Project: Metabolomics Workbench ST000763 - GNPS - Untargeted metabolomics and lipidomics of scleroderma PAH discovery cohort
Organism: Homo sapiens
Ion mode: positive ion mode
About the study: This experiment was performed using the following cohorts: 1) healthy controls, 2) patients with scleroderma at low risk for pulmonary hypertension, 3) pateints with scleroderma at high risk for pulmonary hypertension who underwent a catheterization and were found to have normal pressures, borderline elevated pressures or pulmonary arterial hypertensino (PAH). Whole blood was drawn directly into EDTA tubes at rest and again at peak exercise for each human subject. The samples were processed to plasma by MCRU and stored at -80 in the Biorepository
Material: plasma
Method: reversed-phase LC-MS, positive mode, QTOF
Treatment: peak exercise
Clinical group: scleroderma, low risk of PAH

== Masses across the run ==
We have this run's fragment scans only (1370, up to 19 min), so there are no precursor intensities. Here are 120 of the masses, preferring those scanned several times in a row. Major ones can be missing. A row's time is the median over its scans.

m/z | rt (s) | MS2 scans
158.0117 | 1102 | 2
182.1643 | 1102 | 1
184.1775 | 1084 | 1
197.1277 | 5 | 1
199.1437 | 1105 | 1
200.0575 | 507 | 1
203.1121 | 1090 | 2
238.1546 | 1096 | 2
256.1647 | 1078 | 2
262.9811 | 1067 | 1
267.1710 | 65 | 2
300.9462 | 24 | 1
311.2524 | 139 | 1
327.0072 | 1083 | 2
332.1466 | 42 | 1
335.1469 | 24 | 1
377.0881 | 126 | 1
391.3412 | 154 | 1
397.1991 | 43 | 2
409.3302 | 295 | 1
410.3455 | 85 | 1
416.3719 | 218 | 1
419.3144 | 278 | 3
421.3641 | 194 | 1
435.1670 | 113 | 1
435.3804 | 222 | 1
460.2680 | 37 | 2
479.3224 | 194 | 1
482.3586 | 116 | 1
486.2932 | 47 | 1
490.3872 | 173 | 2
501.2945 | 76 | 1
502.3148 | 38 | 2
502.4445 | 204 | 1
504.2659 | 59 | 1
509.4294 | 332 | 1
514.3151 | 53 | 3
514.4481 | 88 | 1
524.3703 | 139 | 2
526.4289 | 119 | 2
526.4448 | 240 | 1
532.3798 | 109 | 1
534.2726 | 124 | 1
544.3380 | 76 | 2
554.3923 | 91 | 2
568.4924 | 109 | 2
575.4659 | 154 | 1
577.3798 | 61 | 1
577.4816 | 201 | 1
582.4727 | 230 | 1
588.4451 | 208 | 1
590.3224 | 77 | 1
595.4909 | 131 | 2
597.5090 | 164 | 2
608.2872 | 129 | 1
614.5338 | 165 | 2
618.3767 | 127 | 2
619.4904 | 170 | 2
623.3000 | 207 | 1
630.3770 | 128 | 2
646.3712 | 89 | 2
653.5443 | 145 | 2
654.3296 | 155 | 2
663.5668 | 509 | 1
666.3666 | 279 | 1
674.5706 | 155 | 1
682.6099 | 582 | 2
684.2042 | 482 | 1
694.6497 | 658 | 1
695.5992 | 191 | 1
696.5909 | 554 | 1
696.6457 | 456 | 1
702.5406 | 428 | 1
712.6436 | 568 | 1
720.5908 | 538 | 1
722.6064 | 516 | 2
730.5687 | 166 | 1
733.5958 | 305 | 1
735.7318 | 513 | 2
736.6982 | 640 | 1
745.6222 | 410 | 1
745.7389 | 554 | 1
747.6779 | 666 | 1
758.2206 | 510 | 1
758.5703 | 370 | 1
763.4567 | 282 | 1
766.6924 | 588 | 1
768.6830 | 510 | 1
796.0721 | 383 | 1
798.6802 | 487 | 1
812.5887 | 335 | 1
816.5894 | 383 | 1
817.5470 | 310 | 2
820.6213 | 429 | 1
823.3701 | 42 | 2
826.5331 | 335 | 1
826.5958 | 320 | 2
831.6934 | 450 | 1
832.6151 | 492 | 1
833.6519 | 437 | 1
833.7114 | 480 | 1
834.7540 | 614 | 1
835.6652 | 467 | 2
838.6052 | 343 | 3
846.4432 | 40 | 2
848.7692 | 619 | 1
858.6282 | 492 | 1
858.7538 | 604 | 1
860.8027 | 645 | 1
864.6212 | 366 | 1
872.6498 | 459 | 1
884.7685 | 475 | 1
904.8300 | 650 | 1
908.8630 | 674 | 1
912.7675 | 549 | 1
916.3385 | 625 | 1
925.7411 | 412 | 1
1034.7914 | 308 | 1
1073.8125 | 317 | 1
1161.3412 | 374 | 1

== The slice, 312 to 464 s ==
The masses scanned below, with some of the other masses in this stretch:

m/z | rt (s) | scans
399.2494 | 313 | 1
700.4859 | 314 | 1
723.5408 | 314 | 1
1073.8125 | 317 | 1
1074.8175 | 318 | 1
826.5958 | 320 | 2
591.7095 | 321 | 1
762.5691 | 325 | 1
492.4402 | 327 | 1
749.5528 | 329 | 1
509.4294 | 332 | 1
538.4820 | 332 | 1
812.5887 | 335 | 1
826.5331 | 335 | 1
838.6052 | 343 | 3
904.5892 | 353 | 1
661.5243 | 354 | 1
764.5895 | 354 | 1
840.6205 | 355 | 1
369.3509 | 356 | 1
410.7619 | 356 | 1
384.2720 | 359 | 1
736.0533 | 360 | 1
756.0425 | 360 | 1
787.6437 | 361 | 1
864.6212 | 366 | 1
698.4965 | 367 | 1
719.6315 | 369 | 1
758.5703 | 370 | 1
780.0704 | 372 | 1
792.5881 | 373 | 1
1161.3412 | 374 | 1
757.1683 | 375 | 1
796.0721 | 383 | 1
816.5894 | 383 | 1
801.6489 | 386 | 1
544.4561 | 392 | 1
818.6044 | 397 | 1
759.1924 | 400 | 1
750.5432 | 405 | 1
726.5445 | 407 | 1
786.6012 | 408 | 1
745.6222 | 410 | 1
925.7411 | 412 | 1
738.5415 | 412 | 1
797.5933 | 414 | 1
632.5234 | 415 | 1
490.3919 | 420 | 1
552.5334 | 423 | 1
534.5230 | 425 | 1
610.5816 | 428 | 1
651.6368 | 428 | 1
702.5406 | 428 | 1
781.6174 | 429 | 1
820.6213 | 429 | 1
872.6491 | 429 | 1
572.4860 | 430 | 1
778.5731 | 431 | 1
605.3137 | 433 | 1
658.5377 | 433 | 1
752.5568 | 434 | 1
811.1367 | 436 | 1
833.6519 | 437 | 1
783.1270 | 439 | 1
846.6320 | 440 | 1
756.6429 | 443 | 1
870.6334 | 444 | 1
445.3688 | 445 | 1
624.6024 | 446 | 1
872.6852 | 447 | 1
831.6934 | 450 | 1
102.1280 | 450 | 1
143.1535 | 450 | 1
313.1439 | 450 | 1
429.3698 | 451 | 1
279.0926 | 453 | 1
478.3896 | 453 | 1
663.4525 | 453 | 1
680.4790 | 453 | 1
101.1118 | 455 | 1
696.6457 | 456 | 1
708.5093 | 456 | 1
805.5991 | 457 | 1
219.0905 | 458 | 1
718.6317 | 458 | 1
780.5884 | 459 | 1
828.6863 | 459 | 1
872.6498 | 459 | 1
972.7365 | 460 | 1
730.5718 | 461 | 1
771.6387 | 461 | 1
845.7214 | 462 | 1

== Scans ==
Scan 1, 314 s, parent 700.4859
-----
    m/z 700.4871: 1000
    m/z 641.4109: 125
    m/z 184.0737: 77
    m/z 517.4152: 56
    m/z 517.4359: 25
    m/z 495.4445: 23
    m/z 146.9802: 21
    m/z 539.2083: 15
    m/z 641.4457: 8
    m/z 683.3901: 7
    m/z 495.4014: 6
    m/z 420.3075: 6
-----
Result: A weak lead: PC 28:0, C36H72NO8P, [M+Na]+.
Fragment ions:
420.3075 = C23H43NNaO4+
495.4445 = C34H57NO+•
700.4871 = precursor

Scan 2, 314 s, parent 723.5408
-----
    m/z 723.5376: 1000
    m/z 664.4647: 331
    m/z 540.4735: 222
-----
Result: A weak lead: SM 34:2;O2, C39H77N2O6P, [M+Na]+.
Fragment ions:
540.4735 = C34H63NNaO2+
664.4647 = C36H68NNaO6P+ (C3H9N lost)
723.5376 = precursor

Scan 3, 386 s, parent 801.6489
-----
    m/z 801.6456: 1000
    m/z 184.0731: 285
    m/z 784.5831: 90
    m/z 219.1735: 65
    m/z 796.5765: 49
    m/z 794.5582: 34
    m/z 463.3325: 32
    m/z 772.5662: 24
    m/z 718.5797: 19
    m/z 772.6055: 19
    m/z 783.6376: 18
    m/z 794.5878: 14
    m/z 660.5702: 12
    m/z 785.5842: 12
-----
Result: A weak lead: SM 40:2;O3, C45H89N2O7P, [M+H]+.
Fragment ions:
184.0731 = C5H15NO4P+
219.1735 = C15H23O+
660.5702 = C38H79NO5P+
783.6376 = C45H88N2O6P+ (H2O lost)
801.6456 = precursor

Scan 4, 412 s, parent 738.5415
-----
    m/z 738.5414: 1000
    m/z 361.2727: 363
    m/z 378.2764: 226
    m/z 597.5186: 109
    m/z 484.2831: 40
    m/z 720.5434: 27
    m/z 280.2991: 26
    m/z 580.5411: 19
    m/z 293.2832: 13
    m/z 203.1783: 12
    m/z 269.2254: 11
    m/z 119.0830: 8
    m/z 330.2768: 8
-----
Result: C42H77NO7P+; most likely C42H76NO7P as [M+H]+. No structure assigned. Class: Glycerophospholipids.
Fragment ions:
280.2991 = C19H38N+
361.2727 = C23H37O3+
378.2764 = C19H41NO4P+
484.2831 = C25H43NO6P+
738.5414 = precursor

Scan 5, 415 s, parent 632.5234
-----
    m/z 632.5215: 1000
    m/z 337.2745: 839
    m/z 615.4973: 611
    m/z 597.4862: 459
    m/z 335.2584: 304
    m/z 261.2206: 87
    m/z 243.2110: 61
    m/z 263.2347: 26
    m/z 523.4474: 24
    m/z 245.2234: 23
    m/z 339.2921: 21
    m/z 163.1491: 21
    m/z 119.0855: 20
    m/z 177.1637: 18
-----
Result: The fragments point to diacylglycerol: DG 18:2_18:3, C39H66O5, [M+NH4]+. Double-bond positions are not determined.
Fragment ions:
243.2110 = C18H27+
261.2206 = C18H29O+
335.2584 = C21H35O3+
337.2745 = C21H37O3+
597.4862 = C39H65O4+ (H2O + NH3 lost)
615.4973 = C39H67O5+ (NH3 lost)
632.5215 = precursor

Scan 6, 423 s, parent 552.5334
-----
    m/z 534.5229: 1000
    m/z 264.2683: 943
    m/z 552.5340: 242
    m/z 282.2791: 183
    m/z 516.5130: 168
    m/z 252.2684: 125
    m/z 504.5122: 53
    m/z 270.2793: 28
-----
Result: Cer 18:1;O2/17:0, C35H69NO3, [M+H]+; ceramide by its class-specific fragments.
Fragment ions:
252.2684 = C17H34N+
264.2683 = C18H34N+
282.2791 = C18H36NO+
504.5122 = C34H66NO+ (CH4O2 lost)
516.5130 = C35H66NO+ (2 H2O lost)
534.5229 = C35H68NO2+ (H2O lost)
552.5340 = precursor

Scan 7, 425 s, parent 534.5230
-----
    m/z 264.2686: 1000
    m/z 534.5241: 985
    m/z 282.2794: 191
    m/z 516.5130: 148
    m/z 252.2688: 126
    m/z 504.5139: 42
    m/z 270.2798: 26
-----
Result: Comes out with scan 6, and the two masses fit one molecule, C35H69NO3, as [M+H]+ there and [M+H-H2O]+ here. The ion is then C35H68NO2+.
Fragment ions:
252.2688 = C17H34N+
264.2686 = C18H34N+
282.2794 = C18H36NO+
504.5139 = C34H66NO+ (CH2O lost)
516.5130 = C35H66NO+ (H2O lost)
534.5241 = precursor

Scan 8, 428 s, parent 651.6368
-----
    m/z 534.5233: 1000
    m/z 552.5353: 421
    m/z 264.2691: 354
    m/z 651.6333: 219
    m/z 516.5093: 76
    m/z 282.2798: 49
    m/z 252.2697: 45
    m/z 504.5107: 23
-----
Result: Lipid Cer 41:2;O2 (C41H79NO3, [M+NH4]+); chains and positions are not fixed.
Fragment ions:
252.2697 = C17H34N+
264.2691 = C18H34N+
282.2798 = C18H36NO+
534.5233 = C35H68NO2+
552.5353 = C35H70NO3+ (C6H13N lost)
651.6333 = precursor

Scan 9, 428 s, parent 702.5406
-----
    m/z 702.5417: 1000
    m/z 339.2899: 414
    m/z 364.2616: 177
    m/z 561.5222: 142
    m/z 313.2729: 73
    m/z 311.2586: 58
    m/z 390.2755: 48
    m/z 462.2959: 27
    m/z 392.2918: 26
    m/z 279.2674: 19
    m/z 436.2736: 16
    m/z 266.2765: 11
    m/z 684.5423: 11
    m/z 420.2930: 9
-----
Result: C39H77NO7P+; most likely C39H76NO7P as [M+H]+. No structure assigned. Class: Glycerophospholipids.
Fragment ions:
279.2674 = C19H35O+
311.2586 = C19H35O3+
313.2729 = C19H37O3+
339.2899 = C21H39O3+
390.2755 = C20H41NO4P+
392.2918 = C20H43NO4P+
462.2959 = C23H45NO6P+
561.5222 = C37H69O3+
702.5417 = precursor

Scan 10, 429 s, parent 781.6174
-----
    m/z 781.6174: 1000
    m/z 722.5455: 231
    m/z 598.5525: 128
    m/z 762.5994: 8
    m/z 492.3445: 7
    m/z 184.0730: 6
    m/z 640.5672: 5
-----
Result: C43H87N2NaO6P+; most likely C43H87N2O6P as [M+Na]+. No structure assigned. Class: Sphingolipids.
Fragment ions:
722.5455 = C40H78NNaO6P+ (C3H9N lost)
781.6174 = precursor

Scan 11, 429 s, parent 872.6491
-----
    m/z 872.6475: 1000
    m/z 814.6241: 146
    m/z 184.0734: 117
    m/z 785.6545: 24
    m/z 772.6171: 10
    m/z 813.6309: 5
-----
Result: ether phosphatidylcholine; PC O-44:8; C52H90NO7P; [M+H]+. Only the total of carbons and double bonds is known.
Fragment ions:
184.0734 = C5H15NO4P+
785.6545 = C50H90O4P+ (C2HNO3 lost)
814.6241 = C50H87O6P+•
872.6475 = precursor

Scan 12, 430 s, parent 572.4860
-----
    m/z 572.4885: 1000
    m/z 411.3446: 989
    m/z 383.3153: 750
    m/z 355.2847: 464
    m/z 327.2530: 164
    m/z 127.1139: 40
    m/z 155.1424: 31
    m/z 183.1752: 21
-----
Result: [M+NH4]+ of TG 30:0, C33H62O6 (rule-based lipid annotation). Only the total of carbons and double bonds is known.
Fragment ions:
327.2530 = C19H35O4+
355.2847 = C21H39O4+
383.3153 = C23H43O4+
411.3446 = C25H47O4+
572.4885 = precursor

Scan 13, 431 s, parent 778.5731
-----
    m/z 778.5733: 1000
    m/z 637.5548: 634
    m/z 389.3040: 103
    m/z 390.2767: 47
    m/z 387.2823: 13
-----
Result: Ion formula C45H81NO7P+; adduct and structure open. Class: Glycerophospholipids.
Fragment ions:
389.3040 = C25H41O3+
390.2767 = C20H41NO4P+
637.5548 = C43H73O3+
778.5733 = precursor

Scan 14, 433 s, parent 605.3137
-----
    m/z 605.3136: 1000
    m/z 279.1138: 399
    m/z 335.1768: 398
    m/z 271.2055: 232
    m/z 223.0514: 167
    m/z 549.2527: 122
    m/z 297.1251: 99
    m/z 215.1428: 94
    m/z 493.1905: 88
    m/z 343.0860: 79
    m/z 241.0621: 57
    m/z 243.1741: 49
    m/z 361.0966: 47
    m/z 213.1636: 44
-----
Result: C33H50O6P2, [M+H]+: Bis (2,4-di-tert-butylphenyl) pentaerythritol diphosphite or an isomer (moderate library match). CC(C)(C)c1ccc(OP2OCC3(CO2)COP(Oc2ccc(C(C)(C)C)cc2C(C)(C)C)OC3)c(C(C)(C)C)c1.
Fragment ions:
213.1636 = C16H21+
215.1428 = C15H19O+
223.0514 = C11H12O3P+
243.1741 = C17H23O+
271.2055 = C19H27O+
605.3136 = precursor

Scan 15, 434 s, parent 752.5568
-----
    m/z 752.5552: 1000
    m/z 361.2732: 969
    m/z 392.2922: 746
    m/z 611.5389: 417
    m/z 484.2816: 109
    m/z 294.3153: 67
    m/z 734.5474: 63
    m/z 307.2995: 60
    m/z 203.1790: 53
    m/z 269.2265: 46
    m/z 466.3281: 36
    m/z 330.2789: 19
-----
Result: Lipid PE O-38:5 (C43H78NO7P, [M+H]+); chains and positions are not fixed.
Fragment ions:
203.1790 = C15H23+
269.2265 = C20H29+
294.3153 = C20H40N+
307.2995 = C21H39O+
361.2732 = C23H37O3+
392.2922 = C20H43NO4P+
484.2816 = C25H43NO6P+
611.5389 = C41H71O3+
734.5474 = C43H77NO6P+ (H2O lost)
752.5552 = precursor

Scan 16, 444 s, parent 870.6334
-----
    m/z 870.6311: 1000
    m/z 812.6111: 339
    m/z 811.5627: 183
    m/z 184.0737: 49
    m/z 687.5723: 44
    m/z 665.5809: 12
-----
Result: Probably PC O-42:6, C50H90NO7P, as [M+Na]+.
Fragment ions:
811.5627 = C47H81NaO7P+ (C3H9N lost)
812.6111 = C50H85O6P+•
870.6311 = precursor

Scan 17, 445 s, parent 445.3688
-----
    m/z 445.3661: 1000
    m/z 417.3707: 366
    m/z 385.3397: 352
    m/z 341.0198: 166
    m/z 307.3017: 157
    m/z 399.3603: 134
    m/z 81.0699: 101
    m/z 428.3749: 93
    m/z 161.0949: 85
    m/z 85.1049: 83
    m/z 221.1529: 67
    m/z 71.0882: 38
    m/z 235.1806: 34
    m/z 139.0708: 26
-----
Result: Best ion formula, uncertain: C29H49O3+. This scan alone may not settle the call.

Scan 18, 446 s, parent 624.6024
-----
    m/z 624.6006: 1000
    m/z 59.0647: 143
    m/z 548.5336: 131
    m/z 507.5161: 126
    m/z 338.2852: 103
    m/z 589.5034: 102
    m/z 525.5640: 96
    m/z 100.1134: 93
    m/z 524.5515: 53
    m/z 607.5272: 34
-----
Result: Likely inorganic or metal-containing ion.

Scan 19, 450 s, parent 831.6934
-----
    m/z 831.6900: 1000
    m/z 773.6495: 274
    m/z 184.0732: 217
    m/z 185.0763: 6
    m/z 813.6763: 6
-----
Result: Probably SM 42:1;O3, C47H95N2O7P, as [M+H]+. This scan alone may not settle the call.
Fragment ions:
184.0732 = C5H15NO4P+
773.6495 = C44H90N2O6P+ (C3H6O lost)
831.6900 = precursor

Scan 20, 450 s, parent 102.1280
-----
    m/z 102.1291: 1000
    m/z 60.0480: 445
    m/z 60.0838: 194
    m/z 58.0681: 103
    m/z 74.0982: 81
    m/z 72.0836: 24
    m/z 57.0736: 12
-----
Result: Best ion formula, uncertain: C6H16N+.

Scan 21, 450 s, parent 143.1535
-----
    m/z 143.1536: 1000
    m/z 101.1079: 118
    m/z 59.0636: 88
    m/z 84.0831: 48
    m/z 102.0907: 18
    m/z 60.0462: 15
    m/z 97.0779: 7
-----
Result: C8H19N2+; most likely C8H18N2 as [M+H]+. No structure assigned.

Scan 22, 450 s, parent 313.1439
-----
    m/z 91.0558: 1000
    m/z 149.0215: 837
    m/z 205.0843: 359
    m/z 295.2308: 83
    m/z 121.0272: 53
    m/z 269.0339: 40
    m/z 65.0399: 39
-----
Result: Best ion formula, uncertain: C19H21O4+. This scan alone may not settle the call. Much of the strong signal is not assigned to this ion.

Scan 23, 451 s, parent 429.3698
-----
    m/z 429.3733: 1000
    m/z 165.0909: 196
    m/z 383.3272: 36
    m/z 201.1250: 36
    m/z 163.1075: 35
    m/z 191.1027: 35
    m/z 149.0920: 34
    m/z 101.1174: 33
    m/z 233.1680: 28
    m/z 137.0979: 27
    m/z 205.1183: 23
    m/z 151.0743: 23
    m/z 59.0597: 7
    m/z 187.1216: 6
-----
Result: Ion formula C29H49O2+; adduct and structure open. This scan alone may not settle the call.

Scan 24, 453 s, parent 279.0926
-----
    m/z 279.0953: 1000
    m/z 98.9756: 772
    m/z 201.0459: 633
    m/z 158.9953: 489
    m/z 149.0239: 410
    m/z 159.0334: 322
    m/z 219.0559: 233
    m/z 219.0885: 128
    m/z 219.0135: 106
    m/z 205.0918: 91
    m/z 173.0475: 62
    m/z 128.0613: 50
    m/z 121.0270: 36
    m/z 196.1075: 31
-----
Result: Ion formula C18H16OP+; adduct and structure open. Much of the strong signal is not assigned to this ion.

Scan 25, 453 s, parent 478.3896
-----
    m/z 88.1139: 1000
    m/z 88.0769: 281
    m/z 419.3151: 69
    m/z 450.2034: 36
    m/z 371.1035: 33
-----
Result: Ion formula C29H52NO4+; adduct and structure open. This scan alone may not settle the call.

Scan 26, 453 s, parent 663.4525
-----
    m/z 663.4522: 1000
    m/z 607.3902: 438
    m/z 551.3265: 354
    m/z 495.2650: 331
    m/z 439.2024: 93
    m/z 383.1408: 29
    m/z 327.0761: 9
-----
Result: Putatively Tris(2,4-di-tert-butylphenyl)phosphate (C42H63O4P, [M+H]+): CC(C)(C)c1ccc(OP(=O)(Oc2ccc(C(C)(C)C)cc2C(C)(C)C)Oc2ccc(C(C)(C)C)cc2C(C)(C)C)c(C(C)(C)C)c1. Class: Organic phosphoric acids and derivatives.
Fragment ions:
383.1408 = C22H24O4P+
439.2024 = C26H32O4P+
495.2650 = C30H40O4P+
551.3265 = C34H48O4P+
607.3902 = C38H56O4P+ (C4H8 lost)
663.4522 = precursor

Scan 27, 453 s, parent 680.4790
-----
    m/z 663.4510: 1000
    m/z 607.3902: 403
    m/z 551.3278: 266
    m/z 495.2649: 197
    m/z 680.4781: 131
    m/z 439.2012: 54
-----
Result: Elutes with scan 26, and together they fit one molecule, C42H63O4P, as [M+H]+ there and [M+NH4]+ here. [M+NH4]+ of C42H63O4P, probably Tris(2,4-di-tert-butylphenyl)phosphate, CC(C)(C)c1ccc(OP(=O)(Oc2ccc(C(C)(C)C)cc2C(C)(C)C)Oc2ccc(C(C)(C)C)cc2C(C)(C)C)c(C(C)(C)C)c1. Class: Organic phosphoric acids and derivatives.
Fragment ions:
439.2012 = C26H32O4P+
495.2649 = C30H40O4P+
551.3278 = C34H48O4P+
607.3902 = C38H56O4P+ (C4H11N lost)
663.4510 = C42H64O4P+ (NH3 lost)
680.4781 = precursor
Possible structures for C42H63O4P [M+NH4]+ (probability):
Tris(2,4-di-tert-butylphenyl)phosphate, CC(C)(C)c1ccc(OP(=O)(Oc2ccc(C(C)(C)C)cc2C(C)(C)C)Oc2ccc(C(C)(C)C)cc2C(C)(C)C)c(C(C)(C)C)c1: 0.73
tris(3,5-ditert-butylphenyl) phosphate, CC(C)(C)c1cc(OP(=O)(Oc2cc(C(C)(C)C)cc(C(C)(C)C)c2)Oc2cc(C(C)(C)C)cc(C(C)(C)C)c2)cc(C(C)(C)C)c1: 0.04
none of these: 0.23

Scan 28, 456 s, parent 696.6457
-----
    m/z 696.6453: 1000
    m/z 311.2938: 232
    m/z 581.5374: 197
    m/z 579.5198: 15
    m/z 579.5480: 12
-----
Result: Best ion formula, uncertain: C43H86NO5+.
Fragment ions:
311.2938 = C20H39O2+
579.5480 = C41H71O+
696.6453 = precursor

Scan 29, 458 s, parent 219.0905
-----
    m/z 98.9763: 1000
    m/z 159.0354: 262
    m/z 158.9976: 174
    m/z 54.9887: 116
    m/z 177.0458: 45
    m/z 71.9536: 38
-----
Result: Likely metal adduct ion.

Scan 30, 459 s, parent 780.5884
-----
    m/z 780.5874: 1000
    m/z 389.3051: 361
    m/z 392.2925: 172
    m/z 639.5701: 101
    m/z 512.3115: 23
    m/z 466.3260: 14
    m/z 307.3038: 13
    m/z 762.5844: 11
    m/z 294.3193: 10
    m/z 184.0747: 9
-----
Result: A weak lead: PE O-40:5, C45H82NO7P, [M+H]+.
Fragment ions:
389.3051 = C25H41O3+
512.3115 = C27H47NO6P+
639.5701 = C43H75O3+
780.5874 = precursor

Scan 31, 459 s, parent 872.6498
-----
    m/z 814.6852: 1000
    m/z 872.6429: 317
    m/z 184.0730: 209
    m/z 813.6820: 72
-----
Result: Best ion formula, uncertain: C50H92NNaO7P+. Much of the strong signal is not assigned to this ion.

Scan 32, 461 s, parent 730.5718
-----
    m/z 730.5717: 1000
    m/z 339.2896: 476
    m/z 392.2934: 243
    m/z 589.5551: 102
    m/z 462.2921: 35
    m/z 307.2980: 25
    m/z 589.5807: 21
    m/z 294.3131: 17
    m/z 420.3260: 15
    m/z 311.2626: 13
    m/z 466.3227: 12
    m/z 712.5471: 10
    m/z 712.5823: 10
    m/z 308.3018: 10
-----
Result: A weak lead: PE O-36:2, C41H80NO7P, [M+H]+.
Fragment ions:
307.2980 = C21H39O+
339.2896 = C21H39O3+
589.5551 = C39H73O3+
730.5717 = precursor

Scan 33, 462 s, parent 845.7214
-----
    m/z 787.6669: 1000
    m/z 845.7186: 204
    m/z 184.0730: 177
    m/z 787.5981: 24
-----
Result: Best ion formula, uncertain: C48H97N2O9+. This ion alone may not settle the call.
Fragment ions:
787.6669 = C46H91O9+ (C2H6N2 lost)
845.7186 = precursor

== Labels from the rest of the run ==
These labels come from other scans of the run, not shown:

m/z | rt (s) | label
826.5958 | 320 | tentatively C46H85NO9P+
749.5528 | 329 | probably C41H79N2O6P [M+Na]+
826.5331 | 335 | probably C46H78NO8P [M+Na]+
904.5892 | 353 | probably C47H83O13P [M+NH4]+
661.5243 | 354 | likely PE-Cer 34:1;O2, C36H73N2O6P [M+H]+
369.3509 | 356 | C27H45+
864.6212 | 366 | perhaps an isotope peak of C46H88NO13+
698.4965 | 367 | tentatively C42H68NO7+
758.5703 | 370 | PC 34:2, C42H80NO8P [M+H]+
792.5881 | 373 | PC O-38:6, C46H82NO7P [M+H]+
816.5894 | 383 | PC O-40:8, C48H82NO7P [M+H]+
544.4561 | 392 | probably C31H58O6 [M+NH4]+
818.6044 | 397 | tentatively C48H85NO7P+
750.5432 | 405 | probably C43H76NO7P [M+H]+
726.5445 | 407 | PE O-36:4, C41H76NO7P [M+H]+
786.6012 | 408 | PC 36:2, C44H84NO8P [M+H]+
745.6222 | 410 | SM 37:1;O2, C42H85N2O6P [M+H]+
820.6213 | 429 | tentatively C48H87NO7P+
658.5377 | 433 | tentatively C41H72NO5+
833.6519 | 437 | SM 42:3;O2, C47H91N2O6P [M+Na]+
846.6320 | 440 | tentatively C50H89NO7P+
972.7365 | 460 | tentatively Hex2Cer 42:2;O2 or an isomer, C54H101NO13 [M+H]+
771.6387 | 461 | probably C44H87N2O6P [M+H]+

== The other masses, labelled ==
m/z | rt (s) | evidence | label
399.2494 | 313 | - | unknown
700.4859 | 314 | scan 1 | tentatively PC 28:0, C36H72NO8P [M+Na]+
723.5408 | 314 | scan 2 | tentatively SM 34:2;O2, C39H77N2O6P [M+Na]+
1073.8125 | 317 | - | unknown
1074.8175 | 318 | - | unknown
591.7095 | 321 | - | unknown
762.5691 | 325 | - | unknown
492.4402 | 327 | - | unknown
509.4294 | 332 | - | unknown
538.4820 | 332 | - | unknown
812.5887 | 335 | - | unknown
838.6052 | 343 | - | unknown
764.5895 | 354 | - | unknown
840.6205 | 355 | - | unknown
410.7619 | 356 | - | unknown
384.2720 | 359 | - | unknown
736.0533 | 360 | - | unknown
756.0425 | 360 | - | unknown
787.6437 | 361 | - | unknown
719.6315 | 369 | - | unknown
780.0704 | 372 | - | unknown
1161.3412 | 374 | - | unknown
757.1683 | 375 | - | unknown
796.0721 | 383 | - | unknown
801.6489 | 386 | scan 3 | tentatively SM 40:2;O3, C45H89N2O7P [M+H]+
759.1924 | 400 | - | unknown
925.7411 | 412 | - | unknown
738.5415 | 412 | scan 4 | probably C42H76NO7P [M+H]+
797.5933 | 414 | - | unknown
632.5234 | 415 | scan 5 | DG 18:2_18:3, C39H66O5 [M+NH4]+
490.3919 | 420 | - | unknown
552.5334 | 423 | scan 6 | Cer 18:1;O2/17:0, C35H69NO3 [M+H]+
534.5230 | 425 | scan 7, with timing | probably [M+H-H2O]+ of the molecule that gives 552.5334 (Cer 18:1;O2/17:0)
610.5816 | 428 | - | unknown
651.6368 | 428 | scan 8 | Cer 41:2;O2, C41H79NO3 [M+NH4]+
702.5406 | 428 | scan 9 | probably C39H76NO7P [M+H]+
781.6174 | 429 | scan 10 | probably C43H87N2O6P [M+Na]+
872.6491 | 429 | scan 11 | PC O-44:8, C52H90NO7P [M+H]+
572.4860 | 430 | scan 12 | TG 30:0, C33H62O6 [M+NH4]+
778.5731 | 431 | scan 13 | C45H81NO7P+
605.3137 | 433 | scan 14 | tentatively Bis (2,4-di-tert-butylphenyl) pentaerythritol diphosphite or an isomer, C33H50O6P2 [M+H]+, usually a lab contaminant
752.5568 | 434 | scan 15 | PE O-38:5, C43H78NO7P [M+H]+
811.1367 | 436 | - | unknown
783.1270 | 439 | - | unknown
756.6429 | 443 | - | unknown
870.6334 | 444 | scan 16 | likely PC O-42:6, C50H90NO7P [M+Na]+
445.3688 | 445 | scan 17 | tentatively C29H49O3+
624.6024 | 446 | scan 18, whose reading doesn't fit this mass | unknown
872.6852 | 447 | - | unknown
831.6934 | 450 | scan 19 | likely SM 42:1;O3, C47H95N2O7P [M+H]+
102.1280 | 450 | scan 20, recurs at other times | tentatively C6H16N+ (perhaps background, or a peak's tail)
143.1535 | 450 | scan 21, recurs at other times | probably C8H18N2 [M+H]+ (perhaps background, or a peak's tail)
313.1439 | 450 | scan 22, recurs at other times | tentatively C19H21O4+ (the spectrum may be mixed) (perhaps background, or a peak's tail)
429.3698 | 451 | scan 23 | probably C29H49O2+
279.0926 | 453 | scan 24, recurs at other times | probably C18H16OP+ (the spectrum may be mixed) (perhaps background, or a peak's tail)
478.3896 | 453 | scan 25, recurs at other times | probably C29H52NO4+ (perhaps background, or a peak's tail)
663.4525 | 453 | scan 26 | putatively Tris(2,4-di-tert-butylphenyl)phosphate, C42H63O4P [M+H]+, usually a lab contaminant
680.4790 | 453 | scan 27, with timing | probably [M+NH4]+ of the molecule that gives 663.4525 (putatively Tris(2,4-di-tert-butylphenyl)phosphate), usually a lab contaminant
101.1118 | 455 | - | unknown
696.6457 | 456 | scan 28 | tentatively C43H86NO5+
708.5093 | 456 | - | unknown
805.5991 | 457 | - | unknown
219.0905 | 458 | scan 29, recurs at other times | probably a metal adduct ion (perhaps background, or a peak's tail)
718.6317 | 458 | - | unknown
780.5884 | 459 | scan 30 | tentatively PE O-40:5, C45H82NO7P [M+H]+
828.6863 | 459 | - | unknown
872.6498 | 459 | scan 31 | tentatively C50H92NNaO7P+ (the spectrum may be mixed)
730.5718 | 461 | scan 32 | tentatively PE O-36:2, C41H80NO7P [M+H]+
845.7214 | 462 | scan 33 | tentatively C48H97N2O9+

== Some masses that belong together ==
- At 423 s, 2 masses probably come from one molecule, Cer 18:1;O2/17:0 (C35H69NO3): 552.5334 [M+H]+ and 534.5230 [M+H-H2O]+.
- At 453 s, 2 masses probably come from one molecule, putatively Tris(2,4-di-tert-butylphenyl)phosphate (C42H63O4P), usually a lab contaminant: 663.4525 [M+H]+ and 680.4790 [M+NH4]+.